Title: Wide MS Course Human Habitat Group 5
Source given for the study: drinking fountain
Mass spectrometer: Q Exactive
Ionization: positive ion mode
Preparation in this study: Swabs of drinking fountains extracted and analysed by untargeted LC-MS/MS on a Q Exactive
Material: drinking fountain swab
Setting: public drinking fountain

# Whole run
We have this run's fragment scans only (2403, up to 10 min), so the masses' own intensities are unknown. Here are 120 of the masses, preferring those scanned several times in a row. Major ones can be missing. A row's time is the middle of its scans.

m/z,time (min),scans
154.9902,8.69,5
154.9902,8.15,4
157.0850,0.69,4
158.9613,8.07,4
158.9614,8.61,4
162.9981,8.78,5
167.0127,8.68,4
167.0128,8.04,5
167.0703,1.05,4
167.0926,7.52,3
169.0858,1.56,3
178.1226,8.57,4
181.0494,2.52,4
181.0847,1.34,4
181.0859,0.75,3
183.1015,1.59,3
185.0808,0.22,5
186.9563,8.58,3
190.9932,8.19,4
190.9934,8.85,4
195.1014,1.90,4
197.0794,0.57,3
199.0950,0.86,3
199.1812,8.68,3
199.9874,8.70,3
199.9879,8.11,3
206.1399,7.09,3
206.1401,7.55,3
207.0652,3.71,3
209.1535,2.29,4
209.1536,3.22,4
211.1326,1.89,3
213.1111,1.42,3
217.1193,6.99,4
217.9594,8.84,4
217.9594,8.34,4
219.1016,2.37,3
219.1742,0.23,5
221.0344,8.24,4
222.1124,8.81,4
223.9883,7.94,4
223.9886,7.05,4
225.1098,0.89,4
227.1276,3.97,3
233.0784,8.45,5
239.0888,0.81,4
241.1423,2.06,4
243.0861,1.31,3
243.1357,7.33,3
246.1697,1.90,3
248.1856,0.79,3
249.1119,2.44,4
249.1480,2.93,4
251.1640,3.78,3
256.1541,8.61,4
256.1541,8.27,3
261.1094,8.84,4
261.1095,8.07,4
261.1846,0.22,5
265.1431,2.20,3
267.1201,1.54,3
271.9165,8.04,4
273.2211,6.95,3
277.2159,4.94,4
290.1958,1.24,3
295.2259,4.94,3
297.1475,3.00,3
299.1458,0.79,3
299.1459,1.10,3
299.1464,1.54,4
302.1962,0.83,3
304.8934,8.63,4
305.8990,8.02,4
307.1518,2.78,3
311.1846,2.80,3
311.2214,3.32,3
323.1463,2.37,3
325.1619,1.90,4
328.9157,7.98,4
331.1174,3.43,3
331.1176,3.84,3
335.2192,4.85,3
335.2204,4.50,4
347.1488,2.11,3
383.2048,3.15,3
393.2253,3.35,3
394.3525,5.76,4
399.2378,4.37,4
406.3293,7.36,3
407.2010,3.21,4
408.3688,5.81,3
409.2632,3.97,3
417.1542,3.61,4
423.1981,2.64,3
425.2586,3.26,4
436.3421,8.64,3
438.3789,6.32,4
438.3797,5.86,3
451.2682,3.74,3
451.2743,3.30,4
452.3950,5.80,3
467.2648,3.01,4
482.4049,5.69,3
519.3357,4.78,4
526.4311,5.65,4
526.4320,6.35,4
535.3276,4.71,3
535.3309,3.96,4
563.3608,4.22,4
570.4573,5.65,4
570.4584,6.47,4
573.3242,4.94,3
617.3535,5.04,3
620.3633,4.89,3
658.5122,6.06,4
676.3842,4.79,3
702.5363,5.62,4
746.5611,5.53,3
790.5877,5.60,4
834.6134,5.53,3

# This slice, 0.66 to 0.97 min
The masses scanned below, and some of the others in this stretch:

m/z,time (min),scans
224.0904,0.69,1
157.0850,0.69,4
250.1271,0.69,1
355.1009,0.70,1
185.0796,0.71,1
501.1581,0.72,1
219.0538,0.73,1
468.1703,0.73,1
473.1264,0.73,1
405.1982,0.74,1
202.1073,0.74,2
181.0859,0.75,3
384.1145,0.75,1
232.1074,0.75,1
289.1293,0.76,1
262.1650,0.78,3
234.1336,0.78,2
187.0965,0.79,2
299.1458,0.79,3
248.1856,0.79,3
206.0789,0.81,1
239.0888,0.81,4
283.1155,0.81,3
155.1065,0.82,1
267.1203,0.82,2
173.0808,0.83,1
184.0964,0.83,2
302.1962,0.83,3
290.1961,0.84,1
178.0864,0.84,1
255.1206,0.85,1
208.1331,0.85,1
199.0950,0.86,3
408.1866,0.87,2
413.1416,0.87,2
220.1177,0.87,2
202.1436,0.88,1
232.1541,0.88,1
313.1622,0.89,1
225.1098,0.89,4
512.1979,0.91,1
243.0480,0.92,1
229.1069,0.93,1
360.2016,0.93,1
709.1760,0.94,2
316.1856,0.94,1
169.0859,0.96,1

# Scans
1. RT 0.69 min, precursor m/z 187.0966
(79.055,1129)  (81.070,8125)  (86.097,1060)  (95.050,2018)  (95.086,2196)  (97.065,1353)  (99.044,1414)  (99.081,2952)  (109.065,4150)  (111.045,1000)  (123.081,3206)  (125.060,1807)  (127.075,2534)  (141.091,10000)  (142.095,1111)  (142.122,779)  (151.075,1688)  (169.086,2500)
Formula C9H14O4 ([M+H]+), rings plus double bonds: 3. No structure assigned.
Peaks: 169.086 C9H13O3+ (H2O lost) | 151.075 C9H11O2+ (2 H2O lost) | 141.091 C8H13O2+ (CH2O2 lost) | 127.075 C7H11O2+ (C2H4O2 lost) | 125.060 C7H9O2+ (C2H6O2 lost) | 111.045 C6H7O2+ (C3H8O2 lost) | 109.065 C7H9O+ (C2H6O3 lost) | 99.081 C6H11O+ (C3H4O3 lost) | 99.044 C5H7O2+ (C4H8O2 lost) | 97.065 C6H9O+ (C3H6O3 lost) | 95.086 C7H11+ (C2H4O4 lost) | 95.050 C6H7O+ (C3H8O3 lost) | 81.070 C6H9+ (C3H6O4 lost) | 79.055 C6H7+ (C3H8O4 lost)

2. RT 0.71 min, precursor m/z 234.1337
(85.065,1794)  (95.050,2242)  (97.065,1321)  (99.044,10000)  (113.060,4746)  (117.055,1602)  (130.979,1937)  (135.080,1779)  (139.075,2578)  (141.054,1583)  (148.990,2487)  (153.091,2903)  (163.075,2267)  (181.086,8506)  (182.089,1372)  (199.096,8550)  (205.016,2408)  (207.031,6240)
Ion C10H20NO5+, likely [M+NH4]+ of C10H16O5; structure open. Confidence 0.94.
Peaks: 199.096 C10H15O4+ (H2O + NH3 lost) | 181.086 C10H13O3+ (2 H2O + NH3 lost) | 163.075 C10H11O2+ | 141.054 C7H9O3+ | 139.075 C8H11O2+ | 117.055 C5H9O3+ (C5H11NO2 lost) | 113.060 C6H9O2+ (C4H11NO3 lost) | 99.044 C5H7O2+ (C5H13NO3 lost) | 97.065 C6H9O+ (C4H11NO4 lost) | 95.050 C6H7O+ | 85.065 C5H9O+ (C5H11NO4 lost)

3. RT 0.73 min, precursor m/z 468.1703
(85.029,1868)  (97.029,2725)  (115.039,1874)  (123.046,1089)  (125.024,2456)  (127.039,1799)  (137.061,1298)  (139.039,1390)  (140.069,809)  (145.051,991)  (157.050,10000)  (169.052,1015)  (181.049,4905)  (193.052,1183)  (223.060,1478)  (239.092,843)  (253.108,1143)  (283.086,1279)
Ion C18H30NO13+, likely [M+NH4]+ of C18H26O13; structure open. Confidence 0.99. Class: Organooxygen compounds.
Peaks: 253.108 C13H17O5+ | 239.092 C12H15O5+ | 223.060 C11H11O5+ | 193.052 C13H7NO+• | 181.049 C9H9O4+ | 169.052 C11H7NO+• | 157.050 C7H9O4+ | 139.039 C7H7O3+ | 127.039 C6H7O3+ | 125.024 C6H5O3+ | 115.039 C5H7O3+ | 97.029 C5H5O2+ | 85.029 C4H5O2+

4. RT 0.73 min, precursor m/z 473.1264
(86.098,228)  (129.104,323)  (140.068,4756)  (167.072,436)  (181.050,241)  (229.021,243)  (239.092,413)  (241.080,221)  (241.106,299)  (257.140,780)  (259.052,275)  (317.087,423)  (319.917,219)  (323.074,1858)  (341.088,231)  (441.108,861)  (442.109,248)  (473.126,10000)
Elutes with scan 3, and together they fit one molecule, C18H26O13, as [M+NH4]+ there and [M+Na]+ here. That would make the ion C18H26NaO13+.

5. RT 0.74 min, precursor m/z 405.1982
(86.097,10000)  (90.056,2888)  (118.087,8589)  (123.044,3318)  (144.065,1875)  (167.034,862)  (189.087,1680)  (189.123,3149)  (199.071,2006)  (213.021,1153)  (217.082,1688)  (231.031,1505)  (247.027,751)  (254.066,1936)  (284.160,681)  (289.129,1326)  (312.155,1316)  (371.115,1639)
Ion C16H29N4O8+, likely [M+H]+ of C16H28N4O8; structure open. Confidence 0.97. Class: Polypeptides.
Peaks: 312.155 C14H22N3O5+ (C2H7NO3 lost) | 284.160 C13H22N3O4+ (C3H7NO4 lost) | 217.082 C8H13N2O5+ (C8H16N2O3 lost) | 199.071 C8H11N2O4+ | 189.123 C8H17N2O3+ | 189.087 C7H13N2O4+ | 167.034 C8H7O4+ | 144.065 C6H10NO3+ | 123.044 C7H7O2+ | 118.087 C5H12NO2+ | 90.056 C3H8NO2+ | 86.097 C5H12N+

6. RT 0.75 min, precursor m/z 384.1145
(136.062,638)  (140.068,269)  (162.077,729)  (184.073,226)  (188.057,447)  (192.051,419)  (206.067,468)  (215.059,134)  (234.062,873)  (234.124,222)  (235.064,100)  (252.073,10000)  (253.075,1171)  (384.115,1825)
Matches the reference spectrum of S-N6-succinyladenosine. Formula C14H17N5O8, ion [M+H]+, structure O=C(O)C(CC(=O)O)Nc1ncnc2c1ncn2C1OC(CO)C(O)C1O. A positional isomer or stereoisomer could give the same spectrum. (Nucleosides, nucleotides, and analogues > Purine nucleosides).
Peaks: 384.115 C14H18N5O8+ precursor | 252.073 C9H10N5O4+ (piece *n1cnc2c(NC(CC(=O)O)C(=O)O)ncnc21) | 234.062 C9H8N5O3+ (C5H10O5 lost) | 206.067 C8H8N5O2+ (C6H10O6 lost) | 192.051 C7H6N5O2+ (C7H12O6 lost) | 188.057 C8H6N5O+ (C6H12O7 lost) | 162.077 C7H8N5+ | 136.062 C5H6N5+ protonated adenine

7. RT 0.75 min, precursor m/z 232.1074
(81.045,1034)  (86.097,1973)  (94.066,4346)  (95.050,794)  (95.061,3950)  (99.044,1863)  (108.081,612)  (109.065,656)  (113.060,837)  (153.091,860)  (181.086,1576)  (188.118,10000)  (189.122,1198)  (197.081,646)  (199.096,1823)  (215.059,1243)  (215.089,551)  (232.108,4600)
Best ion formula, uncertain: C12H14N3O2+. The call may need more than this one scan. Confidence 0.82.
Peaks: 232.108 C12H14N3O2+ precursor | 188.118 C11H14N3+ (CO2 lost) | 113.060 C6H9O2+ (C6H5N3 lost) | 109.065 C7H9O+ (C5H5N3O lost) | 108.081 C7H10N+ (C5H4N2O2 lost) | 99.044 C5H7O2+ (C7H7N3 lost) | 95.061 C5H7N2+ (C7H7NO2 lost) | 95.050 C6H7O+ (C6H7N3O lost) | 94.066 C6H8N+ (C6H6N2O2 lost) | 81.045 C4H5N2+ (C8H9NO2 lost)

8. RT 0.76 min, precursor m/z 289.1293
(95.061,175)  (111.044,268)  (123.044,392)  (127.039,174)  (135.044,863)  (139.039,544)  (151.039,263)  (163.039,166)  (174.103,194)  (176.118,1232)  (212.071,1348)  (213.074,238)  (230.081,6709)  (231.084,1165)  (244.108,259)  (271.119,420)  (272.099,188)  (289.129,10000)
Ion formula C14H17N4O3+; adduct and structure open. Confidence 0.93.
Peaks: 289.129 C14H17N4O3+ precursor | 271.119 C14H15N4O2+ (H2O lost) | 230.081 C13H12NO3+ (CH5N3 lost) | 212.071 C13H10NO2+ (CH7N3O lost) | 176.118 C10H14N3+ (C4H3NO3 lost) | 139.039 C7H7O3+ (C7H10N4 lost) | 135.044 C8H7O2+ (C6H10N4O lost) | 123.044 C7H7O2+ (C7H10N4O lost)

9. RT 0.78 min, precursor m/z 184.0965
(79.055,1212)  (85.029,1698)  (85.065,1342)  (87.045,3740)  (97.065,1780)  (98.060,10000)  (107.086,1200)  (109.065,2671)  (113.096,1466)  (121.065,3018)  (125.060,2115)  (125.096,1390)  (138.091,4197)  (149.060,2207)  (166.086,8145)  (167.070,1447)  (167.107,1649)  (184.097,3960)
Ion formula C9H14NO3+; adduct and structure open. Confidence 1.00.
Peaks: 184.097 C9H14NO3+ precursor | 167.070 C9H11O3+ (NH3 lost) | 166.086 C9H12NO2+ (H2O lost) | 149.060 C9H9O2+ (H2O + NH3 lost) | 138.091 C8H12NO+ (CH2O2 lost) | 125.060 C7H9O2+ (C2H5NO lost) | 121.065 C8H9O+ (CH5NO2 lost) | 113.096 C7H13O+ (C2HNO2 lost) | 109.065 C7H9O+ (C2H5NO2 lost) | 107.086 C8H11+ (CH3NO3 lost) | 98.060 C5H8NO+ (C4H6O2 lost) | 97.065 C6H9O+ (C3H5NO2 lost) | 87.045 C4H7O2+ (C5H7NO lost) | 85.065 C5H9O+ (C4H5NO2 lost) | 85.029 C4H5O2+ (C5H9NO lost) | 79.055 C6H7+ (C3H7NO3 lost)

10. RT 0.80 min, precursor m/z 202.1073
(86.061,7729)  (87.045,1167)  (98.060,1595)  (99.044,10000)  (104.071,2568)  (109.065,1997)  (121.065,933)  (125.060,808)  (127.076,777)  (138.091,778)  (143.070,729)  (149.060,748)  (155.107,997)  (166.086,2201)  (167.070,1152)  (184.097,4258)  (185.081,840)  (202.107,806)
Ion formula C9H16NO4+; adduct and structure open. Possibly formed in the source. Confidence 1.00.
Peaks: 202.107 C9H16NO4+ precursor | 185.081 C9H13O4+ (NH3 lost) | 184.097 C9H14NO3+ (H2O lost) | 167.070 C9H11O3+ (H2O + NH3 lost) | 166.086 C9H12NO2+ (2 H2O lost) | 149.060 C9H9O2+ (2 H2O + NH3 lost) | 143.070 C7H11O3+ (C2H5NO lost) | 138.091 C8H12NO+ (CH2O2 + H2O lost) | 127.076 C7H11O2+ (C2H5NO2 lost) | 125.060 C7H9O2+ (C2H7NO2 lost) | 121.065 C8H9O+ | 109.065 C7H9O+ (C2H7NO3 lost) | 104.071 C4H10NO2+ (C5H6O2 lost) | 99.044 C5H7O2+ (C4H9NO2 lost) | 98.060 C5H8NO+ (C4H8O3 lost) | 87.045 C4H7O2+ (C5H9NO2 lost) | 86.061 C4H8NO+ (C5H8O3 lost)

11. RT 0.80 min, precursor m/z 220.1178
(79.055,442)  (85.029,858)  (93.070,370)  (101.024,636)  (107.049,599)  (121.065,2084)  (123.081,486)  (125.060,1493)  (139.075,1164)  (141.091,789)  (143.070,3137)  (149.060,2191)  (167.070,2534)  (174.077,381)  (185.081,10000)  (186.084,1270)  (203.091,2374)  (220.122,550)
Ion formula C9H18NO5+; adduct and structure open. Confidence 1.00.
Peaks: 203.091 C9H15O5+ (NH3 lost) | 185.081 C9H13O4+ (H2O + NH3 lost) | 167.070 C9H11O3+ (2 H2O + NH3 lost) | 149.060 C9H9O2+ | 143.070 C7H11O3+ (C2H7NO2 lost) | 141.091 C8H13O2+ (CH5NO3 lost) | 139.075 C8H11O2+ | 125.060 C7H9O2+ | 121.065 C8H9O+ | 107.049 C7H7O+ | 101.024 C4H5O3+ (C5H13NO2 lost) | 85.029 C4H5O2+ (C5H13NO3 lost) | 79.055 C6H7+

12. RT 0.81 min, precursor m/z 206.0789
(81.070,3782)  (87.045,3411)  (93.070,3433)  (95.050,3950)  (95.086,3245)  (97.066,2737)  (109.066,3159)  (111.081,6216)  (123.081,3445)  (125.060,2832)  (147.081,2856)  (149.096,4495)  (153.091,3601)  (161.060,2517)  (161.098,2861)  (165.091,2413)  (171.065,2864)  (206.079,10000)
Ion formula C9H13NNaO3+; adduct and structure open. This ion alone may not settle the call.

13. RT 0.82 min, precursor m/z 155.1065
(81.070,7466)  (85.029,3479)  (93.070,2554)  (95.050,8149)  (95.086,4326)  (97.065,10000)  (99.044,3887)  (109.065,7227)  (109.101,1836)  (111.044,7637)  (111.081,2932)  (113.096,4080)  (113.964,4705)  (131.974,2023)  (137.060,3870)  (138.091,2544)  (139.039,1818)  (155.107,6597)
Ion formula C9H15O2+; adduct and structure open. Confidence 1.00.
Peaks: 155.107 C9H15O2+ precursor | 113.096 C7H13O+ (C2H2O lost) | 111.081 C7H11O+ (C2H4O lost) | 111.044 C6H7O2+ (C3H8 lost) | 109.101 C8H13+ (CH2O2 lost) | 109.065 C7H9O+ (C2H6O lost) | 99.044 C5H7O2+ (C4H8 lost) | 97.065 C6H9O+ (C3H6O lost) | 95.086 C7H11+ (C2H4O2 lost) | 95.050 C6H7O+ (C3H8O lost) | 93.070 C7H9+ (C2H6O2 lost) | 85.029 C4H5O2+ (C5H10 lost) | 81.070 C6H9+ (C3H6O2 lost)

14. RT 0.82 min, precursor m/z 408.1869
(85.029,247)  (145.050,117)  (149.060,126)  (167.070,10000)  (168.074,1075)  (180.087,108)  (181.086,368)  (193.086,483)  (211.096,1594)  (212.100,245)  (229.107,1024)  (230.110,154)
Tentatively COc1cc(CC(O)CO)cc(OC)c1OC1OC(CO)C(O)C(O)C1O or a related isomer (C17H26O10, [M+NH4]+). Confidence 0.53.
Peaks: 229.107 C11H17O5+ (C6H13NO5 lost) | 211.096 C11H15O4+ (C6H15NO6 lost) | 193.086 C11H13O3+ | 167.070 C9H11O3+

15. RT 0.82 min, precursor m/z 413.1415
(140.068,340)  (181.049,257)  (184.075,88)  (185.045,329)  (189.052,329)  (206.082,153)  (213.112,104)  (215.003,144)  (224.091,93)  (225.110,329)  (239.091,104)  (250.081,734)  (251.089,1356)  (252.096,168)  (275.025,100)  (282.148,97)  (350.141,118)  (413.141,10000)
Elutes with scan 14, and the two masses fit one molecule, C17H26O10, as [M+NH4]+ there and [M+Na]+ here. That would make the ion C17H26NaO10+.
Peaks: 413.141 C17H26NaO10+ precursor | 251.089 C11H16NaO5+ (C6H10O5 lost) | 250.081 C11H15NaO5+• | 239.091 C12H15O5+ (C5H11NaO5 lost) | 225.110 C10H18NaO4+ (C7H8O6 lost) | 213.112 C11H17O4+ | 189.052 C9H10NaO3+ | 185.045 C8H9O5+ | 181.049 C9H9O4+
Ranked candidates for C17H26O10 [M+Na]+: 0.48 COc1cc(CC(O)CO)cc(OC)c1OC1OC(CO)C(O)C(O)C1O | 0.52 other

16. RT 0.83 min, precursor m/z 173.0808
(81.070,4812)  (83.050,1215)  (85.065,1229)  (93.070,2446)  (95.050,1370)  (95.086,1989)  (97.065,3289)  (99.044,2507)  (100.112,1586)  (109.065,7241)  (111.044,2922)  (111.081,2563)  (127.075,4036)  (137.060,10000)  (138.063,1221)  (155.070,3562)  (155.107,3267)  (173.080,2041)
Ion formula C8H13O4+; adduct and structure open. Confidence 0.96.
Peaks: 173.080 C8H13O4+ precursor | 155.070 C8H11O3+ (H2O lost) | 137.060 C8H9O2+ (2 H2O lost) | 127.075 C7H11O2+ (CH2O2 lost) | 111.081 C7H11O+ (CH2O3 lost) | 111.044 C6H7O2+ (C2H6O2 lost) | 109.065 C7H9O+ (CH2O2 + H2O lost) | 99.044 C5H7O2+ (C3H6O2 lost) | 97.065 C6H9O+ (C2H4O3 lost) | 95.086 C7H11+ (CH2O4 lost) | 95.050 C6H7O+ (C2H6O3 lost) | 93.070 C7H9+ (CH4O4 lost) | 85.065 C5H9O+ (C3H4O3 lost) | 83.050 C5H7O+ (C3H6O3 lost) | 81.070 C6H9+ (C2H4O4 lost)

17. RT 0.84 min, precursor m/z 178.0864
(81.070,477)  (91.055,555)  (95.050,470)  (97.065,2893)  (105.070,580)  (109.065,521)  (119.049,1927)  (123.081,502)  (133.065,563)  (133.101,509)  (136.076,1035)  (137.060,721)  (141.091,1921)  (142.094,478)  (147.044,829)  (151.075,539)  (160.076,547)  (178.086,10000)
Ion formula C10H12NO2+; adduct and structure open. Confidence 0.99.
Peaks: 178.086 C10H12NO2+ precursor | 160.076 C10H10NO+ (H2O lost) | 151.075 C9H11O2+ (HCN lost) | 147.044 C9H7O2+ (CH5N lost) | 137.060 C8H9O2+ (C2H3N lost) | 136.076 C8H10NO+ (C2H2O lost) | 133.065 C9H9O+ (CH3NO lost) | 119.049 C8H7O+ (C2H5NO lost) | 109.065 C7H9O+ (C3H3NO lost) | 105.070 C8H9+ (C2H3NO2 lost) | 97.065 C6H9O+ (C4H3NO lost) | 95.050 C6H7O+ (C4H5NO lost) | 91.055 C7H7+ (C3H5NO2 lost) | 81.070 C6H9+ (C4H3NO2 lost)

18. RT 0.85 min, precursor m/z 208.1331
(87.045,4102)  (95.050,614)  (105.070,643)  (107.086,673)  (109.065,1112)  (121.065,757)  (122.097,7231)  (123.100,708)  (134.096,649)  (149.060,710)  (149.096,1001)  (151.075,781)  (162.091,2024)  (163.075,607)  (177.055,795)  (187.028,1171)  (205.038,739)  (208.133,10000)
Ion formula C12H18NO2+; adduct and structure open. Confidence 0.99.
Peaks: 208.133 C12H18NO2+ precursor | 163.075 C10H11O2+ (C2H7N lost) | 162.091 C10H12NO+ (C2H6O lost) | 151.075 C9H11O2+ (C3H7N lost) | 149.060 C9H9O2+ (C3H9N lost) | 134.096 C9H12N+ (C3H6O2 lost) | 122.097 C8H12N+ (C4H6O2 lost) | 121.065 C8H9O+ (C4H9NO lost) | 109.065 C7H9O+ (C5H9NO lost) | 107.086 C8H11+ (C4H7NO2 lost) | 105.070 C8H9+ (C4H9NO2 lost) | 95.050 C6H7O+ (C6H11NO lost) | 87.045 C4H7O2+ (C8H11N lost)

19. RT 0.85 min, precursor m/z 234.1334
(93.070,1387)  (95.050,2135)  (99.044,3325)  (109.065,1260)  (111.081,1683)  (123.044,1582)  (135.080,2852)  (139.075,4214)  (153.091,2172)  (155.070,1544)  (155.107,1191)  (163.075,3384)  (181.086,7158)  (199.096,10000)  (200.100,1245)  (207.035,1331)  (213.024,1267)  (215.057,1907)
Ion C10H20NO5+, likely [M+NH4]+ of C10H16O5; structure open. Confidence 0.97.
Peaks: 199.096 C10H15O4+ (H2O + NH3 lost) | 181.086 C10H13O3+ (2 H2O + NH3 lost) | 163.075 C10H11O2+ | 155.107 C9H15O2+ (CH5NO3 lost) | 155.070 C8H11O3+ | 139.075 C8H11O2+ | 123.044 C7H7O2+ | 111.081 C7H11O+ (C3H9NO4 lost) | 109.065 C7H9O+ | 99.044 C5H7O2+ (C5H13NO3 lost) | 95.050 C6H7O+ | 93.070 C7H9+

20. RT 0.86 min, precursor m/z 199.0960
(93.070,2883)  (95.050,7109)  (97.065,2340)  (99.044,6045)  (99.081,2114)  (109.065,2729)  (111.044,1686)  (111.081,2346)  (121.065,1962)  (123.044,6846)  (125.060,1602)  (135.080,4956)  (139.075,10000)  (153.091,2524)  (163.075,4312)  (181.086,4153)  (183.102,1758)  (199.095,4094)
Ion formula C10H15O4+; adduct and structure open. Confidence 1.00.
Peaks: 199.095 C10H15O4+ precursor | 181.086 C10H13O3+ (H2O lost) | 163.075 C10H11O2+ (2 H2O lost) | 139.075 C8H11O2+ (C2H4O2 lost) | 125.060 C7H9O2+ (C3H6O2 lost) | 123.044 C7H7O2+ (C3H8O2 lost) | 121.065 C8H9O+ (C2H6O3 lost) | 111.081 C7H11O+ (C3H4O3 lost) | 111.044 C6H7O2+ (C4H8O2 lost) | 109.065 C7H9O+ (C3H6O3 lost) | 99.081 C6H11O+ (C4H4O3 lost) | 99.044 C5H7O2+ (C5H8O2 lost) | 97.065 C6H9O+ (C4H6O3 lost) | 95.050 C6H7O+ (C4H8O3 lost) | 93.070 C7H9+ (C3H6O4 lost)

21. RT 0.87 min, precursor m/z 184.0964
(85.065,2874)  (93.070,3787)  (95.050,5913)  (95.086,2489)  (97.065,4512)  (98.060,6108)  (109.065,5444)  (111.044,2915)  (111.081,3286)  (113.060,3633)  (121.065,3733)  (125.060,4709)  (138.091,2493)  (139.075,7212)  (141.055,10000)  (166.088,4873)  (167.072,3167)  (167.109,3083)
Ion formula C9H14NO3+; adduct and structure open. Confidence 0.99.
Peaks: 141.055 C7H9O3+ (C2H5N lost) | 139.075 C8H11O2+ (CH3NO lost) | 138.091 C8H12NO+ (CH2O2 lost) | 125.060 C7H9O2+ (C2H5NO lost) | 121.065 C8H9O+ (CH5NO2 lost) | 113.060 C6H9O2+ (C3H5NO lost) | 111.081 C7H11O+ (C2H3NO2 lost) | 111.044 C6H7O2+ (C3H7NO lost) | 109.065 C7H9O+ (C2H5NO2 lost) | 98.060 C5H8NO+ (C4H6O2 lost) | 97.065 C6H9O+ (C3H5NO2 lost) | 95.086 C7H11+ (C2H3NO3 lost) | 95.050 C6H7O+ (C3H7NO2 lost) | 93.070 C7H9+ (C2H5NO3 lost) | 85.065 C5H9O+ (C4H5NO2 lost)

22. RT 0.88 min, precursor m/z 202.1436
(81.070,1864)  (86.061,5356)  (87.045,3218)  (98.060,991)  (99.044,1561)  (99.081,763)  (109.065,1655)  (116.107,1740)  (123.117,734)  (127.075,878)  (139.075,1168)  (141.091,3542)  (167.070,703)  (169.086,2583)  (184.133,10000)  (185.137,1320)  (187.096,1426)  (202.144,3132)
Ion C10H20NO3+, likely [M+H]+ of C10H19NO3; structure open. Confidence 0.96.
Peaks: 202.144 C10H20NO3+ precursor | 184.133 C10H18NO2+ (H2O lost) | 141.091 C8H13O2+ (C2H7NO lost) | 139.075 C8H11O2+ | 127.075 C7H11O2+ (C3H9NO lost) | 123.117 C9H15+ (CH5NO3 lost) | 116.107 C6H14NO+ (C4H6O2 lost) | 109.065 C7H9O+ | 99.081 C6H11O+ (C4H9NO2 lost) | 99.044 C5H7O2+ (C5H13NO lost) | 98.060 C5H8NO+ (C5H12O2 lost) | 87.045 C4H7O2+ (C6H13NO lost) | 86.061 C4H8NO+ (C6H12O2 lost) | 81.070 C6H9+ (C4H11NO3 lost)

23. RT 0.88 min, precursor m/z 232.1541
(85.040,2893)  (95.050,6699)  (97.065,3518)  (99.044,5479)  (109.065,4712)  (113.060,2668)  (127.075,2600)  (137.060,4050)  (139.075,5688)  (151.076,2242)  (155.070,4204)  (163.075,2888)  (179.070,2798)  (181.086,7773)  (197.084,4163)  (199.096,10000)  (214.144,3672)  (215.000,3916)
Best ion formula, uncertain: C11H22NO4+. Confidence 0.59.
Peaks: 214.144 C11H20NO3+ (H2O lost) | 155.070 C8H11O3+ | 151.076 C9H11O2+ | 139.075 C8H11O2+ | 137.060 C8H9O2+ | 127.075 C7H11O2+ (C4H11NO2 lost) | 113.060 C6H9O2+ (C5H13NO2 lost) | 109.065 C7H9O+ | 99.044 C5H7O2+ (C6H15NO2 lost) | 97.065 C6H9O+ (C5H13NO3 lost) | 95.050 C6H7O+

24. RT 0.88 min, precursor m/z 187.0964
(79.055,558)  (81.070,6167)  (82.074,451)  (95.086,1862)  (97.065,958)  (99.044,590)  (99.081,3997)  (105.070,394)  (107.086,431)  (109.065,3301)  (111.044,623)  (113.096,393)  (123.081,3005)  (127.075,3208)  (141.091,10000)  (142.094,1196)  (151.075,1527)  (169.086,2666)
Ion C9H15O4+, likely [M+H]+ of C9H14O4; structure open. Confidence 0.95.
Peaks: 169.086 C9H13O3+ (H2O lost) | 151.075 C9H11O2+ (2 H2O lost) | 141.091 C8H13O2+ (CH2O2 lost) | 127.075 C7H11O2+ (C2H4O2 lost) | 111.044 C6H7O2+ (C3H8O2 lost) | 109.065 C7H9O+ (C2H6O3 lost) | 107.086 C8H11+ (CH4O4 lost) | 99.081 C6H11O+ (C3H4O3 lost) | 99.044 C5H7O2+ (C4H8O2 lost) | 97.065 C6H9O+ (C3H6O3 lost) | 95.086 C7H11+ (C2H4O4 lost) | 81.070 C6H9+ (C3H6O4 lost) | 79.055 C6H7+ (C3H8O4 lost)

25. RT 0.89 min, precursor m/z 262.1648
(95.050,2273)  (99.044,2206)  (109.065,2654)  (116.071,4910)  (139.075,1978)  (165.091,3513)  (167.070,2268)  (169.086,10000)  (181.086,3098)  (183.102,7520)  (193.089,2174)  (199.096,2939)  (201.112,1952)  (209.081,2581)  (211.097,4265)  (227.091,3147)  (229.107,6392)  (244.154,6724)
Best ion formula, uncertain: C12H24NO5+. Confidence 0.82.
Peaks: 244.154 C12H22NO4+ (H2O lost) | 201.112 C10H17O4+ (C2H7NO lost) | 199.096 C10H15O4+ | 183.102 C10H15O3+ | 181.086 C10H13O3+ | 169.086 C9H13O3+ | 167.070 C9H11O3+ | 165.091 C10H13O2+ | 139.075 C8H11O2+ | 109.065 C7H9O+ | 99.044 C5H7O2+ (C7H17NO3 lost) | 95.050 C6H7O+

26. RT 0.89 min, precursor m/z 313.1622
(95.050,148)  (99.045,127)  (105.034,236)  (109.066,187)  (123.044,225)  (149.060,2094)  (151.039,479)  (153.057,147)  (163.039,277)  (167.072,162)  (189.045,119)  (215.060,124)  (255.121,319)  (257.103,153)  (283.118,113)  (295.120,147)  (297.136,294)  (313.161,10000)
Best ion formula, uncertain: C14H26NaO6+. The call may need more than this one scan. Confidence 0.64.
Peaks: 313.161 C14H26NaO6+ precursor | 255.121 C11H20NaO5+ (C3H6O lost) | 151.039 C8H7O3+ | 149.060 C9H9O2+ | 123.044 C7H7O2+ | 105.034 C7H5O+

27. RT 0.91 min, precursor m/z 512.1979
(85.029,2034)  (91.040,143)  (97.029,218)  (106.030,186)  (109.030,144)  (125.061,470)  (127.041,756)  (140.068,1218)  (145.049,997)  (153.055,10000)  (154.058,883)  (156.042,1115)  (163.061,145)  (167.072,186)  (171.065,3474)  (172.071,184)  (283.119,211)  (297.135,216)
Ion C20H34NO14+, likely [M+NH4]+ of C20H30O14; structure open. Confidence 0.94.
Peaks: 171.065 C8H11O4+ | 156.042 C7H8O4+• | 153.055 C8H9O3+ | 145.049 C6H9O4+ | 85.029 C4H5O2+

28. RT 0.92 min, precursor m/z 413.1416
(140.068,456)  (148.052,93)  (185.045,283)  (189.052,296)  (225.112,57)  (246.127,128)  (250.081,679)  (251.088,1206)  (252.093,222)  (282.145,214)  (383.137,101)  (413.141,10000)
Appears at about the same time as scan 14, and together they fit one molecule, C17H26O10, as [M+NH4]+ there and [M+Na]+ here. That would make the ion C17H26NaO10+.
Peaks: 413.141 C17H26NaO10+ precursor | 251.088 C11H16NaO5+ (C6H10O5 lost) | 250.081 C11H15NaO5+• | 225.112 C12H17O4+ (C5H9NaO6 lost) | 189.052 C9H10NaO3+ | 185.045 C8H9O5+
Ranked candidates for C17H26O10 [M+Na]+: 0.48 COc1cc(CC(O)CO)cc(OC)c1OC1OC(CO)C(O)C(O)C1O | 0.52 other

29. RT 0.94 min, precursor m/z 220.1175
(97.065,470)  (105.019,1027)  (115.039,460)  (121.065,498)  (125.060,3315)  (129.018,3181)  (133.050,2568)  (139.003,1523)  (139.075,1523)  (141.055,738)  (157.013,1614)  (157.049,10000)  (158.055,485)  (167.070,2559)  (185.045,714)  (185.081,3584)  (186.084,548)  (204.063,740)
Ion C9H18NO5+, likely [M+NH4]+ of C9H14O5; structure open. This scan alone may not settle the call. Confidence 0.90.
Peaks: 185.081 C9H13O4+ (H2O + NH3 lost) | 167.070 C9H11O3+ (2 H2O + NH3 lost) | 157.049 C7H9O4+ | 141.055 C7H9O3+ | 139.075 C8H11O2+ | 133.050 C5H9O4+ (C4H9NO lost) | 125.060 C7H9O2+ | 121.065 C8H9O+ | 115.039 C5H7O3+ (C4H11NO2 lost) | 105.019 C3H5O4+ (C6H13NO lost) | 97.065 C6H9O+ (C3H9NO4 lost)

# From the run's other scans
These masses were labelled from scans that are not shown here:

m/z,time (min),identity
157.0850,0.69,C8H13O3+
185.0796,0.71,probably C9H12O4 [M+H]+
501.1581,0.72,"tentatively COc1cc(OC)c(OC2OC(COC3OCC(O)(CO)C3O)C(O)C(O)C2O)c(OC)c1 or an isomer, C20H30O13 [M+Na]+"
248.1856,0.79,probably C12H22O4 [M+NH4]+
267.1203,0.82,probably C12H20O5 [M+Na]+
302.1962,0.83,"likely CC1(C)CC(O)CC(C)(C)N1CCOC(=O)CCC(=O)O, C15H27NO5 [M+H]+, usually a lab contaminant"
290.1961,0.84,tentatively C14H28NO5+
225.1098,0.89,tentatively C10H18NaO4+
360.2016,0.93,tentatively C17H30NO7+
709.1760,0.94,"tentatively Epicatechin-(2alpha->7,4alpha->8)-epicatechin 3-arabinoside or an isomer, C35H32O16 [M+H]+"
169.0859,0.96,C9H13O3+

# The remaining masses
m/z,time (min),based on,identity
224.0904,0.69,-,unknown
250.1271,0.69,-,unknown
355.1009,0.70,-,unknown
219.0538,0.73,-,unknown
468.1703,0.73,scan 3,probably C18H26O13 [M+NH4]+
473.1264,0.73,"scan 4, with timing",probably [M+Na]+ of the molecule that gives 468.1703 (C18H26O13)
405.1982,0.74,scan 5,probably C16H28N4O8 [M+H]+
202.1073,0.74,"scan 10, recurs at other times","C9H16NO4+ (perhaps background, or a peak's tail)"
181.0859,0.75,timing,probably [M+H-2H2O]+ of the molecule that gives 234.1336 (C10H16O5)
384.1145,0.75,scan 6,"putatively S-N6-succinyladenosine, C14H17N5O8 [M+H]+"
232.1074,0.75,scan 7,tentatively C12H14N3O2+
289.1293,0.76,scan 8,C14H17N4O3+
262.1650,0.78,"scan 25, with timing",probably [M+NH4]+ of the molecule that gives 267.1203 (C12H20O5)
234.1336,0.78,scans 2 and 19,probably C10H16O5 [M+NH4]+
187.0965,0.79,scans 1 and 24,probably C9H14O4 [M+H]+
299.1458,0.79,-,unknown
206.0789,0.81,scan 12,probably C9H13NNaO3+
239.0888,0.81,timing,probably [M+Na]+ of the molecule that gives 234.1336 (C10H16O5)
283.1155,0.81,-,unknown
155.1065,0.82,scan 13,C9H15O2+
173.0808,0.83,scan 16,C8H13O4+
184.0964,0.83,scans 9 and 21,C9H14NO3+
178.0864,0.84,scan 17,C10H12NO2+
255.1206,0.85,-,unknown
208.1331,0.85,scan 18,C12H18NO2+
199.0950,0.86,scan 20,C10H15O4+
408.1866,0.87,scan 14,"tentatively COc1cc(CC(O)CO)cc(OC)c1OC1OC(CO)C(O)C(O)C1O or an isomer, C17H26O10 [M+NH4]+"
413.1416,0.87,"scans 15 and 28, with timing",probably [M+Na]+ of the molecule that gives 408.1866 (tentatively COc1cc(CC(O)CO)cc(OC)c1OC1OC(CO)C(O)C(O)C1O or an isomer)
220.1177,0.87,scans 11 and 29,probably C9H14O5 [M+NH4]+
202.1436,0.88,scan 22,probably C10H19NO3 [M+H]+
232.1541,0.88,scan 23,tentatively C11H22NO4+
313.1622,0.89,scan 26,tentatively C14H26NaO6+
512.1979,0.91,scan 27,probably C20H30O14 [M+NH4]+
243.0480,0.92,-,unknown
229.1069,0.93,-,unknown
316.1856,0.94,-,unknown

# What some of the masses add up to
- At 0.73 min, 2 masses probably come from one molecule, C18H26O13: 468.1703 [M+NH4]+ and 473.1264 [M+Na]+.
- At 0.78 min, 3 masses probably come from one molecule, C10H16O5: 234.1336 [M+NH4]+, 239.0888 [M+Na]+ and 181.0859 [M+H-2H2O]+.
- At 0.82 min, 2 masses probably come from one molecule, C12H20O5: 267.1203 [M+Na]+ and 262.1650 [M+NH4]+.
- At 0.87 min, 2 masses probably come from one molecule, tentatively COc1cc(CC(O)CO)cc(OC)c1OC1OC(CO)C(O)C(O)C1O or an isomer (C17H26O10): 408.1866 [M+NH4]+ and 413.1416 [M+Na]+.